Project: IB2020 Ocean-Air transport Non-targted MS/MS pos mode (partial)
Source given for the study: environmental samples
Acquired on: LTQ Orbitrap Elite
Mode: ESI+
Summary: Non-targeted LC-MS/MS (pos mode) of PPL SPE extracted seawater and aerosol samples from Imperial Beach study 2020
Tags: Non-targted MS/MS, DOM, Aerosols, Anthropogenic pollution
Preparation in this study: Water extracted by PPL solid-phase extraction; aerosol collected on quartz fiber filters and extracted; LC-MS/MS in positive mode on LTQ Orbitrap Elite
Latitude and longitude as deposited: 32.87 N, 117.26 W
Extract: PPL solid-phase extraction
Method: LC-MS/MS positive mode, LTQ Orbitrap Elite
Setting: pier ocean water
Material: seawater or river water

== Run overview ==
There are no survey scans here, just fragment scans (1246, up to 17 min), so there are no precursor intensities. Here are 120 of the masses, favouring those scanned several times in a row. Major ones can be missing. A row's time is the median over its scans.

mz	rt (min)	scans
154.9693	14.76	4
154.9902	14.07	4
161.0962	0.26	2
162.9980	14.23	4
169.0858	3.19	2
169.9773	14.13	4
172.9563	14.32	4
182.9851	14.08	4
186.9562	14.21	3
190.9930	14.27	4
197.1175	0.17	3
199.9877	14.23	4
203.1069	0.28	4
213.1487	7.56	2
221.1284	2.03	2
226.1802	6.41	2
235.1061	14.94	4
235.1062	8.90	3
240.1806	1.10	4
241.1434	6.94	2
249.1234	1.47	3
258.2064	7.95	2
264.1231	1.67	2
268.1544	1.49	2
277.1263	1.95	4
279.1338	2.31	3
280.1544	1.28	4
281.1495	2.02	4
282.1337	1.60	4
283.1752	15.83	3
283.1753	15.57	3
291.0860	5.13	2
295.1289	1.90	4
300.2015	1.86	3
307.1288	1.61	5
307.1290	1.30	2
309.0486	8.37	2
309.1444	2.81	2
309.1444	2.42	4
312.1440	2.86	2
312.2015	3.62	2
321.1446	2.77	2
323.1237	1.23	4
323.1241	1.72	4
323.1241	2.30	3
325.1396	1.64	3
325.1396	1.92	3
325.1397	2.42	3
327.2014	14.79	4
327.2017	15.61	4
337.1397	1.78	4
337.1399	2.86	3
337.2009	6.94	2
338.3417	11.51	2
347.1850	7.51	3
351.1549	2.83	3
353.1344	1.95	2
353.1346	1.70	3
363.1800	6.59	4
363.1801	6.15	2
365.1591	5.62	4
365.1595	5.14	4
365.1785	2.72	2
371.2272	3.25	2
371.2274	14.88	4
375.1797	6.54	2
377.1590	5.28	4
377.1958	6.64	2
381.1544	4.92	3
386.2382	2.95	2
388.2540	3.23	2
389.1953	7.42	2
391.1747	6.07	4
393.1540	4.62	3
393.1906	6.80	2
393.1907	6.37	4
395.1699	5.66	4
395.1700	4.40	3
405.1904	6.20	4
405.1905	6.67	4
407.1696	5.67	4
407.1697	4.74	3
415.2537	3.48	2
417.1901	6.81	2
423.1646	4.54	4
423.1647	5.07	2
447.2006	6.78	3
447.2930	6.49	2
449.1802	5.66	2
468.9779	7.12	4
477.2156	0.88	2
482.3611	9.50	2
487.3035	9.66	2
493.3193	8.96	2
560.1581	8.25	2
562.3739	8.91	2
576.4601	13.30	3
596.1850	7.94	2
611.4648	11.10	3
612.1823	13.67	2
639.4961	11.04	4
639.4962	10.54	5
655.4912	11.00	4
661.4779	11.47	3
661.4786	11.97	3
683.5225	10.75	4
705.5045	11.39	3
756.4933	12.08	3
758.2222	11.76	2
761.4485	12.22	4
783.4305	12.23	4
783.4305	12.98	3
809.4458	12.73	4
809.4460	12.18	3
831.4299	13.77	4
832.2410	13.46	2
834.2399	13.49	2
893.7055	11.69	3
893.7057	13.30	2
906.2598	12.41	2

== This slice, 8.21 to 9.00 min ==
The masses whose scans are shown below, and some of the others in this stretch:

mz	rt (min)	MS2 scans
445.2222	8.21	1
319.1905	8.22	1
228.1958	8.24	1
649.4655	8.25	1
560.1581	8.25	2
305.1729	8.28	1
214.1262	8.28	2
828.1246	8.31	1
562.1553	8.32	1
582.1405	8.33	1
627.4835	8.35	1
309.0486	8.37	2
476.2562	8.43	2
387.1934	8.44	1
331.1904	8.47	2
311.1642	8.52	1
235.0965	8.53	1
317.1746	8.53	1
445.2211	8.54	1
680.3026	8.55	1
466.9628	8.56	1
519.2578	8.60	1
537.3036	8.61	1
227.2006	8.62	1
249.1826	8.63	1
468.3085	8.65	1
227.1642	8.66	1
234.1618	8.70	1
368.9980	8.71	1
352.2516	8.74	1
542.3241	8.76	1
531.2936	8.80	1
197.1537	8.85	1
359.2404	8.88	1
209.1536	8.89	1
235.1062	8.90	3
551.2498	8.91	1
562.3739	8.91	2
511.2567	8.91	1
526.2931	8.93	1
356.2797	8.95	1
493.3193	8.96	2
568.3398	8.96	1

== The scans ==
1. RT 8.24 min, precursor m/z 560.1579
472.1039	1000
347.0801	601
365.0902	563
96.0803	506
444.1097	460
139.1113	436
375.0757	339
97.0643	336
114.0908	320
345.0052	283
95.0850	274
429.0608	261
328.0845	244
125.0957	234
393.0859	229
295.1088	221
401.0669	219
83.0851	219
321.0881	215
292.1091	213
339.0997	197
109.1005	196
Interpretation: Small ions: 139.1113 C9H15O+, 125.0957 C8H13O+, 114.0908 C6H12NO+, 109.1005 C8H13+, 97.0643 C6H9O+, 96.0803 C6H10N+, 95.0850 C7H11+, 83.0851 C6H11+. Formula: undetermined. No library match.

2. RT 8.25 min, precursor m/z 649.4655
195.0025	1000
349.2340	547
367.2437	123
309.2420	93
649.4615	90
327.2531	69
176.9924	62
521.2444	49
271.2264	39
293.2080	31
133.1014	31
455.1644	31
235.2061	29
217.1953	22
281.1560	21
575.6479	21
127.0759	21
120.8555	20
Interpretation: Tentative composition C36H66NaO8+. Another ion of the same compound would help confirm this. Much of the strong signal is not assigned to this ion.

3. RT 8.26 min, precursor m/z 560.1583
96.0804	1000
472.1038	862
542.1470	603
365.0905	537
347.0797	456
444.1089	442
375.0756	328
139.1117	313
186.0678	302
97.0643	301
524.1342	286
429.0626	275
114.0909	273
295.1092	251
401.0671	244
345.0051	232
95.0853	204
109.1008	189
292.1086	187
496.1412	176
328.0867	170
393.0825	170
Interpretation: Neutral losses: 2 H2O to 524.1342, CH2O2 + H2O to 496.1412. Small ions: 139.1117 C9H15O+, 114.0909 C6H12NO+, 109.1008 C8H13+, 97.0643 C6H9O+, 96.0804 C6H10N+, 95.0853 C7H11+. Formula candidates: C16H35NO18P+ 0.21; C30H27ClN3O6+ 0.11. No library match.

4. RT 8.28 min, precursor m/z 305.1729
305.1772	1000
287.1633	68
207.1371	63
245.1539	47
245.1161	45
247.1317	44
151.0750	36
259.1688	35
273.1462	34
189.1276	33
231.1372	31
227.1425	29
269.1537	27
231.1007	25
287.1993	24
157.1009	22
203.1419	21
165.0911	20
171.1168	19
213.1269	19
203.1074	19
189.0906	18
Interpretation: Neutral losses: CH4O to 273.1462. Small ions: 157.1009 C12H13+, 151.0750 C9H11O2+. Formula: undetermined. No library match.

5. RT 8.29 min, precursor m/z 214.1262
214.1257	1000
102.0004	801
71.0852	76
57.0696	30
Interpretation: Octhilinone, CCCCCCCCn1sccc1=O; C11H19NOS, [M+H]+. No standard was run. (p = 0.97).
Candidates for C11H19NOS [M+H]+, with the chance of each: 97% Octhilinone, CCCCCCCCn1sccc1=O; 3% none of these
Peak formulas, by exact mass: 71.0852 C5H11+ from *CCCCC; 102.0004 C3H4NOS+; 214.1257 C11H20NOS+ (precursor)

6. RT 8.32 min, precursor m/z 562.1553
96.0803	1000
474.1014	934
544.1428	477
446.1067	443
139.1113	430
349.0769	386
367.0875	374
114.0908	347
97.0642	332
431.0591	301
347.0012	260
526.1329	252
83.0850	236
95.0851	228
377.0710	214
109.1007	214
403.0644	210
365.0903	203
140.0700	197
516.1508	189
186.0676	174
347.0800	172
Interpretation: The ion is best explained as C26H28NO13+.
Peak formulas, by exact mass: 83.0850 C6H11+; 95.0851 C7H11+; 96.0803 C6H10N+; 97.0642 C6H9O+; 109.1007 C8H13+; 114.0908 C6H12NO+; 139.1113 C9H15O+; 140.0700 C7H10NO2+; 186.0676 C12H10O2+•; 347.0800 C10H19O13+; 349.0769 C16H15NO8+•; 367.0875 C16H17NO9+•; 377.0710 C14H17O12+; 403.0644 C19H15O10+; 431.0591 C20H15O11+; 446.1067 C21H20NO10+; 474.1014 C22H20NO11+; 526.1329 C26H24NO11+; 544.1428 C26H26NO12+

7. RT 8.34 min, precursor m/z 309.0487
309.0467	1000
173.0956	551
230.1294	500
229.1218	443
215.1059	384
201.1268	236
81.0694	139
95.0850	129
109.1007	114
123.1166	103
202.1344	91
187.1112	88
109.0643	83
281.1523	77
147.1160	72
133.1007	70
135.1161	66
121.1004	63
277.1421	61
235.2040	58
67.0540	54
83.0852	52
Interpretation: Tentative composition C15H18BrO2+. (p = 0.79).
Peak formulas, by exact mass: 67.0540 C5H7+; 81.0694 C6H9+; 83.0852 C6H11+; 95.0850 C7H11+; 109.0643 C7H9O+; 109.1007 C8H13+; 121.1004 C9H13+; 123.1166 C9H15+; 133.1007 C10H13+; 135.1161 C10H15+; 147.1160 C11H15+; 173.0956 C12H13O+; 187.1112 C13H15O+; 201.1268 C14H17O+; 202.1344 C14H18O+•; 215.1059 C14H15O2+; 229.1218 C15H17O2+; 230.1294 C15H18O2+•; 309.0467 C15H18BrO2+ (precursor)

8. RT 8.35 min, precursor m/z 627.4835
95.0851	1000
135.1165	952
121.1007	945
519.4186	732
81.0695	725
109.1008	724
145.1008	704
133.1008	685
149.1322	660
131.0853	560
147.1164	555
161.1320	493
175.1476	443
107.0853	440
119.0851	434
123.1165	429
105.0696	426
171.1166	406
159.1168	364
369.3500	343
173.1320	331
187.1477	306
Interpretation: Ion C36H67O8+, likely [M+H]+ of C36H66O8; structure open. (p = 0.81).
Peak formulas, by exact mass: 81.0695 C6H9+; 95.0851 C7H11+; 105.0696 C8H9+; 107.0853 C8H11+; 109.1008 C8H13+; 119.0851 C9H11+; 121.1007 C9H13+; 123.1165 C9H15+; 131.0853 C10H11+; 133.1008 C10H13+; 135.1165 C10H15+; 145.1008 C11H13+; 147.1164 C11H15+; 149.1322 C11H17+; 159.1168 C12H15+; 161.1320 C12H17+; 171.1166 C13H15+; 173.1320 C13H17+; 175.1476 C13H19+; 187.1477 C14H19+

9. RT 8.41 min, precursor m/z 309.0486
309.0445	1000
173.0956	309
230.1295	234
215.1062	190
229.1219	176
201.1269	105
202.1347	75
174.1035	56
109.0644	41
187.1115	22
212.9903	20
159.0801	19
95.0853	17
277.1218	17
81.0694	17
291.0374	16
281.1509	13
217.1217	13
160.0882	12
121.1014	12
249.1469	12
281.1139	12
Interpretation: Formula candidates: C15H18BrO2+ 0.85. If C15H18BrO2+: fragments: 291.0374 C15H16BrO+, 229.1219 C15H17O2+, 217.1217 C14H17O2+, 215.1062 C14H15O2+, 212.9903 C9H10BrO+, 201.1269 C14H17O+, 187.1115 C13H15O+, 173.0956 C12H13O+, 159.0801 C11H11O+, 109.0644 C7H9O+, 95.0853 C7H11+, 81.0694 C6H9+. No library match.

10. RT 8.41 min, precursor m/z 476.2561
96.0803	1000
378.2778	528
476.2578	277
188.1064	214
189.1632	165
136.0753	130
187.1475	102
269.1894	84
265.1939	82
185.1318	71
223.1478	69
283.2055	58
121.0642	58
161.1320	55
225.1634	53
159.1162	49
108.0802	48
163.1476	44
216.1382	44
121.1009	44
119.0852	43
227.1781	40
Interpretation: Neutral losses: H3PO4 to 378.2778. Small ions: 161.1320 C12H17+, 136.0753 C8H10NO+, 121.0642 C8H9O+, 96.0803 C6H10N+. Formula candidates: C26H39NO5P+ 0.34. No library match.

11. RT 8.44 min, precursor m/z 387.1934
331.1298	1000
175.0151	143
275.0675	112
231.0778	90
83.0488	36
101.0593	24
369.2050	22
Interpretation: Tentative composition C21H32KO4+. Another ion of the same compound would help confirm this. (p = 0.62).
Peak formulas, by exact mass: 175.0151 C8H8KO2+; 231.0778 C12H16KO2+; 275.0675 C13H16KO4+; 331.1298 C17H24KO4+

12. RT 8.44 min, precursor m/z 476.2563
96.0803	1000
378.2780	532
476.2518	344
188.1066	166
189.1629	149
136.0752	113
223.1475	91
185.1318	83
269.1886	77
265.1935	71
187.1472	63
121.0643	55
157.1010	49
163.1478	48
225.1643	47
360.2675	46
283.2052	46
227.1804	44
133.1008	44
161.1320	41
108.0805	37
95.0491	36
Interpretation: Neutral losses: H3PO4 to 378.2780. Small ions: 136.0752 C8H10NO+, 121.0643 C8H9O+, 96.0803 C6H10N+. Formula: undetermined. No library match.

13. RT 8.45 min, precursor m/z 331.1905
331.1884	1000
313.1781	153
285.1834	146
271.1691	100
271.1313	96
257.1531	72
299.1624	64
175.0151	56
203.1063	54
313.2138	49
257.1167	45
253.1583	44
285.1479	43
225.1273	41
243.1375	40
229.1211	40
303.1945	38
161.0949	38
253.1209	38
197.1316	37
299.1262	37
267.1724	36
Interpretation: Tentative composition C20H27O4+. (p = 0.79).
Peak formulas, by exact mass: 161.0949 C11H13O+; 197.1316 C15H17+; 203.1063 C13H15O2+; 225.1273 C16H17O+; 229.1211 C15H17O2+; 243.1375 C16H19O2+; 253.1209 C17H17O2+; 253.1583 C18H21O+; 257.1167 C16H17O3+; 257.1531 C17H21O2+; 267.1724 C19H23O+; 271.1313 C17H19O3+; 271.1691 C18H23O2+; 285.1479 C18H21O3+; 285.1834 C19H25O2+; 299.1624 C19H23O3+; 303.1945 C19H27O3+; 313.1781 C20H25O3+; 331.1884 C20H27O4+ (precursor)

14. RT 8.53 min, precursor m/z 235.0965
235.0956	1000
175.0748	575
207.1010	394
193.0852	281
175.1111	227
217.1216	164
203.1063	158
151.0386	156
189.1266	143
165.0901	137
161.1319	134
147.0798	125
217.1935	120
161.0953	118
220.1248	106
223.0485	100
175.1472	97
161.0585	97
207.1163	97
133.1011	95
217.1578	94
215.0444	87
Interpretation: The ion is C13H15O4+. (p = 0.99).
Peak formulas, by exact mass: 133.1011 C10H13+; 147.0798 C10H11O+; 151.0386 C8H7O3+; 161.0585 C10H9O2+; 161.0953 C11H13O+; 165.0901 C10H13O2+; 175.0748 C11H11O2+; 193.0852 C11H13O3+; 207.1010 C12H15O3+; 235.0956 C13H15O4+ (precursor)

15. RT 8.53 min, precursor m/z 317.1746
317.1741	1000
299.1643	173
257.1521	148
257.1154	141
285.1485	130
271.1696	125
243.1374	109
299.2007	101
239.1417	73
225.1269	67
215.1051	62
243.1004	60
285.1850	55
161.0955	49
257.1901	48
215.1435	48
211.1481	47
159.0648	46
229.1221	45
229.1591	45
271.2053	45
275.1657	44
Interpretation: The ion is C19H25O4+. (p = 0.99).
Peak formulas, by exact mass: 159.0648 C7H11O4+; 161.0955 C11H13O+; 211.1481 C16H19+; 215.1051 C14H15O2+; 225.1269 C16H17O+; 229.1221 C15H17O2+; 239.1417 C17H19O+; 243.1004 C15H15O3+; 243.1374 C16H19O2+; 257.1154 C16H17O3+; 257.1521 C17H21O2+; 317.1741 C19H25O4+ (precursor)

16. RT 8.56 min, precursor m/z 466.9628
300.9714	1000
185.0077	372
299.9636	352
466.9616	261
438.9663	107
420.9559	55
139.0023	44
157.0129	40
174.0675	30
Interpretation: Neutral losses: CO to 438.9663. Formula candidates: C12H13Cl2O15+ 0.10. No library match.

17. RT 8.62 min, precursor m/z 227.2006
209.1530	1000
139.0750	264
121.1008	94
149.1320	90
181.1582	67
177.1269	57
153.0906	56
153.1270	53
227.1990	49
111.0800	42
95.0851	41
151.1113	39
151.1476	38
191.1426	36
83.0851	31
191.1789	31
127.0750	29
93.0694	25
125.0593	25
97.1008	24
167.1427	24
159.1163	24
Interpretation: Ion C14H27O2+, likely [M+H]+ of C14H26O2; structure open. Much of the strong signal is not assigned to this ion.

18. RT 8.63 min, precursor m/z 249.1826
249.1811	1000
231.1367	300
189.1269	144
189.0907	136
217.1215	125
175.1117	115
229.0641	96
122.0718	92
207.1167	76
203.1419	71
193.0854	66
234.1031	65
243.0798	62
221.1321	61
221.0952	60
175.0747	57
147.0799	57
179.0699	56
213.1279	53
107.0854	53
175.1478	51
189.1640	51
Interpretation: Comes out with scan 17, and the two masses fit one molecule, C14H26O2, as [M+H]+ there and [M+Na]+ here. So this ion is probably C14H26NaO2+.

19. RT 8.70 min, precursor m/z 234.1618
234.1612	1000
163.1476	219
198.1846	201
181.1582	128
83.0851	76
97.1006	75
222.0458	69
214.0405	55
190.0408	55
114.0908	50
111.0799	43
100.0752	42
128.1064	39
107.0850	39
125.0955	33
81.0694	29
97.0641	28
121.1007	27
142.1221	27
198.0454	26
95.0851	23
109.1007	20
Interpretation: Tentative composition C12H25ClNO+. (p = 0.79).
Peak formulas, by exact mass: 81.0694 C6H9+; 83.0851 C6H11+; 95.0851 C7H11+; 97.0641 C6H9O+; 97.1006 C7H13+; 100.0752 C5H10NO+; 107.0850 C8H11+; 109.1007 C8H13+; 111.0799 C7H11O+; 114.0908 C6H12NO+; 121.1007 C9H13+; 125.0955 C8H13O+; 128.1064 C7H14NO+; 142.1221 C8H16NO+; 198.1846 C12H24NO+; 234.1612 C12H25ClNO+ (precursor)

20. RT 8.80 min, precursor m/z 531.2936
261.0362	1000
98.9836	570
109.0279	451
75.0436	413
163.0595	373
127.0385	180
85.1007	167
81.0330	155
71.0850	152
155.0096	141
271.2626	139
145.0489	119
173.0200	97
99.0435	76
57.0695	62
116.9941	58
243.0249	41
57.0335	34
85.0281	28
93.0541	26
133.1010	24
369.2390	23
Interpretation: Likely the lipid LPI O-14:0 (C23H47O11P, [M+H]+). (p = 0.75).
Peak formulas, by exact mass: 57.0695 C4H9+; 71.0850 C5H11+; 75.0436 C3H7O2+; 81.0330 C5H5O+; 85.1007 C6H13+; 98.9836 H4O4P+; 99.0435 C5H7O2+; 109.0279 C6H5O2+; 127.0385 C6H7O3+; 145.0489 C6H9O4+; 155.0096 C3H8O5P+; 163.0595 C6H11O5+; 173.0200 C3H10O6P+; 243.0249 C6H12O8P+; 261.0362 C6H14O9P+; 271.2626 C17H35O2+

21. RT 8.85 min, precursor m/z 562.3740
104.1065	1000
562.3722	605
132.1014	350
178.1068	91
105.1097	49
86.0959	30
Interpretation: [M+H]+ of C32H51NO7; a weak lead is LDGCC 22:6, CCC=CCC=CCC=CCC=CCC=CCC=CCCC(=O)OCC(O)COC(OCC[N+](C)(C)C)C(=O)[O-] or something close to it. (p = 0.66).
Peak formulas, by exact mass: 104.1065 C5H14NO+; 132.1014 C6H14NO2+; 178.1068 C7H16NO4+; 562.3722 C32H52NO7+ (precursor)

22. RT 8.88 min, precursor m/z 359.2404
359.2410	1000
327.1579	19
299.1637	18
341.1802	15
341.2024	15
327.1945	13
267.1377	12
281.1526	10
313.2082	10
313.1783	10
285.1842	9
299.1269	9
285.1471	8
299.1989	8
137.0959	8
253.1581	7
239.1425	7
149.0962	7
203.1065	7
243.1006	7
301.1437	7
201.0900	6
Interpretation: The ion is C17H36NaO6+. Another ion of the same compound would help confirm this.

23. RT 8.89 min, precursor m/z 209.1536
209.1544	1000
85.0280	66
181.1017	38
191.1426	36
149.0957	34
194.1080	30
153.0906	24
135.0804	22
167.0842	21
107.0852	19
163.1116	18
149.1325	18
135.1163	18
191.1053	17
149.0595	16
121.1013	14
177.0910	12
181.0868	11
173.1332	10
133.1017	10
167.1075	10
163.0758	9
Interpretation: Neutral losses: H2O to 191.1426, C2H6O to 163.1116, C4H8 to 153.0906, C2H4O2 to 149.1325. Small ions: 163.1116 C11H15O+, 153.0906 C9H13O2+, 149.0957 C10H13O+, 135.1163 C10H15+, 135.0804 C9H11O+, 107.0852 C8H11+, 85.0280 C4H5O2+. Formula: undetermined. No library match.

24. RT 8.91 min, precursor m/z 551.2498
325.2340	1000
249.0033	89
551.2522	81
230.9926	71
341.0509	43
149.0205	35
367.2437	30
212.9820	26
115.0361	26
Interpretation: Likely the lipid SQMG 14:0 (C23H44O11S, [M+Na]+). (p = 0.80).
Peak formulas, by exact mass: 230.9926 C6H8NaO6S+; 249.0033 C6H10NaO7S+; 325.2340 C17H34NaO4+; 341.0509 C9H18NaO10S+; 551.2522 C23H44NaO11S+ (precursor)

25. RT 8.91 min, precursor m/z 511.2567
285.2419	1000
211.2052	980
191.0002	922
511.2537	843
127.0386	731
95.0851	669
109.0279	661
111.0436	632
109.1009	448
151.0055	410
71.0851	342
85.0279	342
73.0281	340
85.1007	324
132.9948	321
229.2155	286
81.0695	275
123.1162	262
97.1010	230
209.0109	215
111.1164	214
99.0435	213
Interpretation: A weak lead: SQMG 14:0, C23H44O11S, [M+H-H2O]+. (p = 0.51).
Peak formulas, by exact mass: 71.0851 C5H11+; 73.0281 C3H5O2+; 81.0695 C6H9+; 85.0279 C4H5O2+; 85.1007 C6H13+; 95.0851 C7H11+; 97.1010 C7H13+; 99.0435 C5H7O2+; 109.0279 C6H5O2+; 109.1009 C8H13+; 111.0436 C6H7O2+; 111.1164 C8H15+; 123.1162 C9H15+; 127.0386 C6H7O3+; 132.9948 C4H5O3S+; 151.0055 C4H7O4S+; 191.0002 C6H7O5S+; 209.0109 C6H9O6S+; 211.2052 C14H27O+; 229.2155 C14H29O2+; 285.2419 C17H33O3+; 511.2537 C23H43O10S+ (precursor)

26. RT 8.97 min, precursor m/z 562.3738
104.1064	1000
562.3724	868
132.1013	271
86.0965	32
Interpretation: [M+H]+ of C32H51NO7; a weak lead is LDGCC 22:6, CCC=CCC=CCC=CCC=CCC=CCC=CCCC(=O)OCC(O)COC(OCC[N+](C)(C)C)C(=O)[O-] or something close to it. (p = 0.66). Class: Glycerolipids.
Peak formulas, by exact mass: 104.1064 C5H14NO+; 132.1013 C6H14NO2+; 562.3724 C32H52NO7+ (precursor)

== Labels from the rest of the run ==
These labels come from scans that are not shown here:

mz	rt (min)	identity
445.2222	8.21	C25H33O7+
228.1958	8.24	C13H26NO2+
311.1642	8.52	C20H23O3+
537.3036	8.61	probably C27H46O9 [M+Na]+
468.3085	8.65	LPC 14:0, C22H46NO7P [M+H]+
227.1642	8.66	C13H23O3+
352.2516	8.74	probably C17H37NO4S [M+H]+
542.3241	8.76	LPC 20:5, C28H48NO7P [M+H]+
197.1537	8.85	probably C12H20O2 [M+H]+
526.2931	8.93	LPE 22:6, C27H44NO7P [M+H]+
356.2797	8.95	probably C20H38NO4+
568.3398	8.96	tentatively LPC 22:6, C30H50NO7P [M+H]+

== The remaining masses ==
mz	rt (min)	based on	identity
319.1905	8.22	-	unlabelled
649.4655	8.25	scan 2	tentatively C36H66NaO8+ (the spectrum may be mixed)
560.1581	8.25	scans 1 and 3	unlabelled
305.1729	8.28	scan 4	unlabelled
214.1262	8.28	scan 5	Octhilinone, C11H19NOS [M+H]+, usually a lab contaminant
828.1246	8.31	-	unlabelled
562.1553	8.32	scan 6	C26H28NO13+
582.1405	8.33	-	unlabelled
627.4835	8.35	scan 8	probably C36H66O8 [M+H]+
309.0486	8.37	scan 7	tentatively C15H18BrO2+
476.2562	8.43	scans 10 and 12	unlabelled
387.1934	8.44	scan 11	tentatively C21H32KO4+
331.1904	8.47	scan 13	tentatively C20H27O4+
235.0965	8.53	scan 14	C13H15O4+
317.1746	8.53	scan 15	C19H25O4+
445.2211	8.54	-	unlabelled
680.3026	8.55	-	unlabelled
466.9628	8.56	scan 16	unlabelled
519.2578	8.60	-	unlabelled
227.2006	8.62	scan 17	probably C14H26O2 [M+H]+ (the spectrum may be mixed)
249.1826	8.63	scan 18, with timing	probably [M+Na]+ of the molecule that gives 227.2006 (C14H26O2)
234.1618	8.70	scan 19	tentatively C12H25ClNO+
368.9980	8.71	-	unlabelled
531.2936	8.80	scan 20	likely LPI O-14:0, C23H47O11P [M+H]+
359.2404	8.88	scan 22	probably C17H36NaO6+
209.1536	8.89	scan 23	unlabelled
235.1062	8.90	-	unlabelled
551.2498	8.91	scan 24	likely SQMG 14:0, C23H44O11S [M+Na]+
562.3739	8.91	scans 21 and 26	tentatively LDGCC 22:6 or an isomer, C32H51NO7 [M+H]+
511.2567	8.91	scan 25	tentatively SQMG 14:0, C23H44O11S [M+H-H2O]+
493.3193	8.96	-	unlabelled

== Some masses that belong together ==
- At 8.62 min, 2 masses probably come from one molecule, C14H26O2: 227.2006 [M+H]+ and 249.1826 [M+Na]+.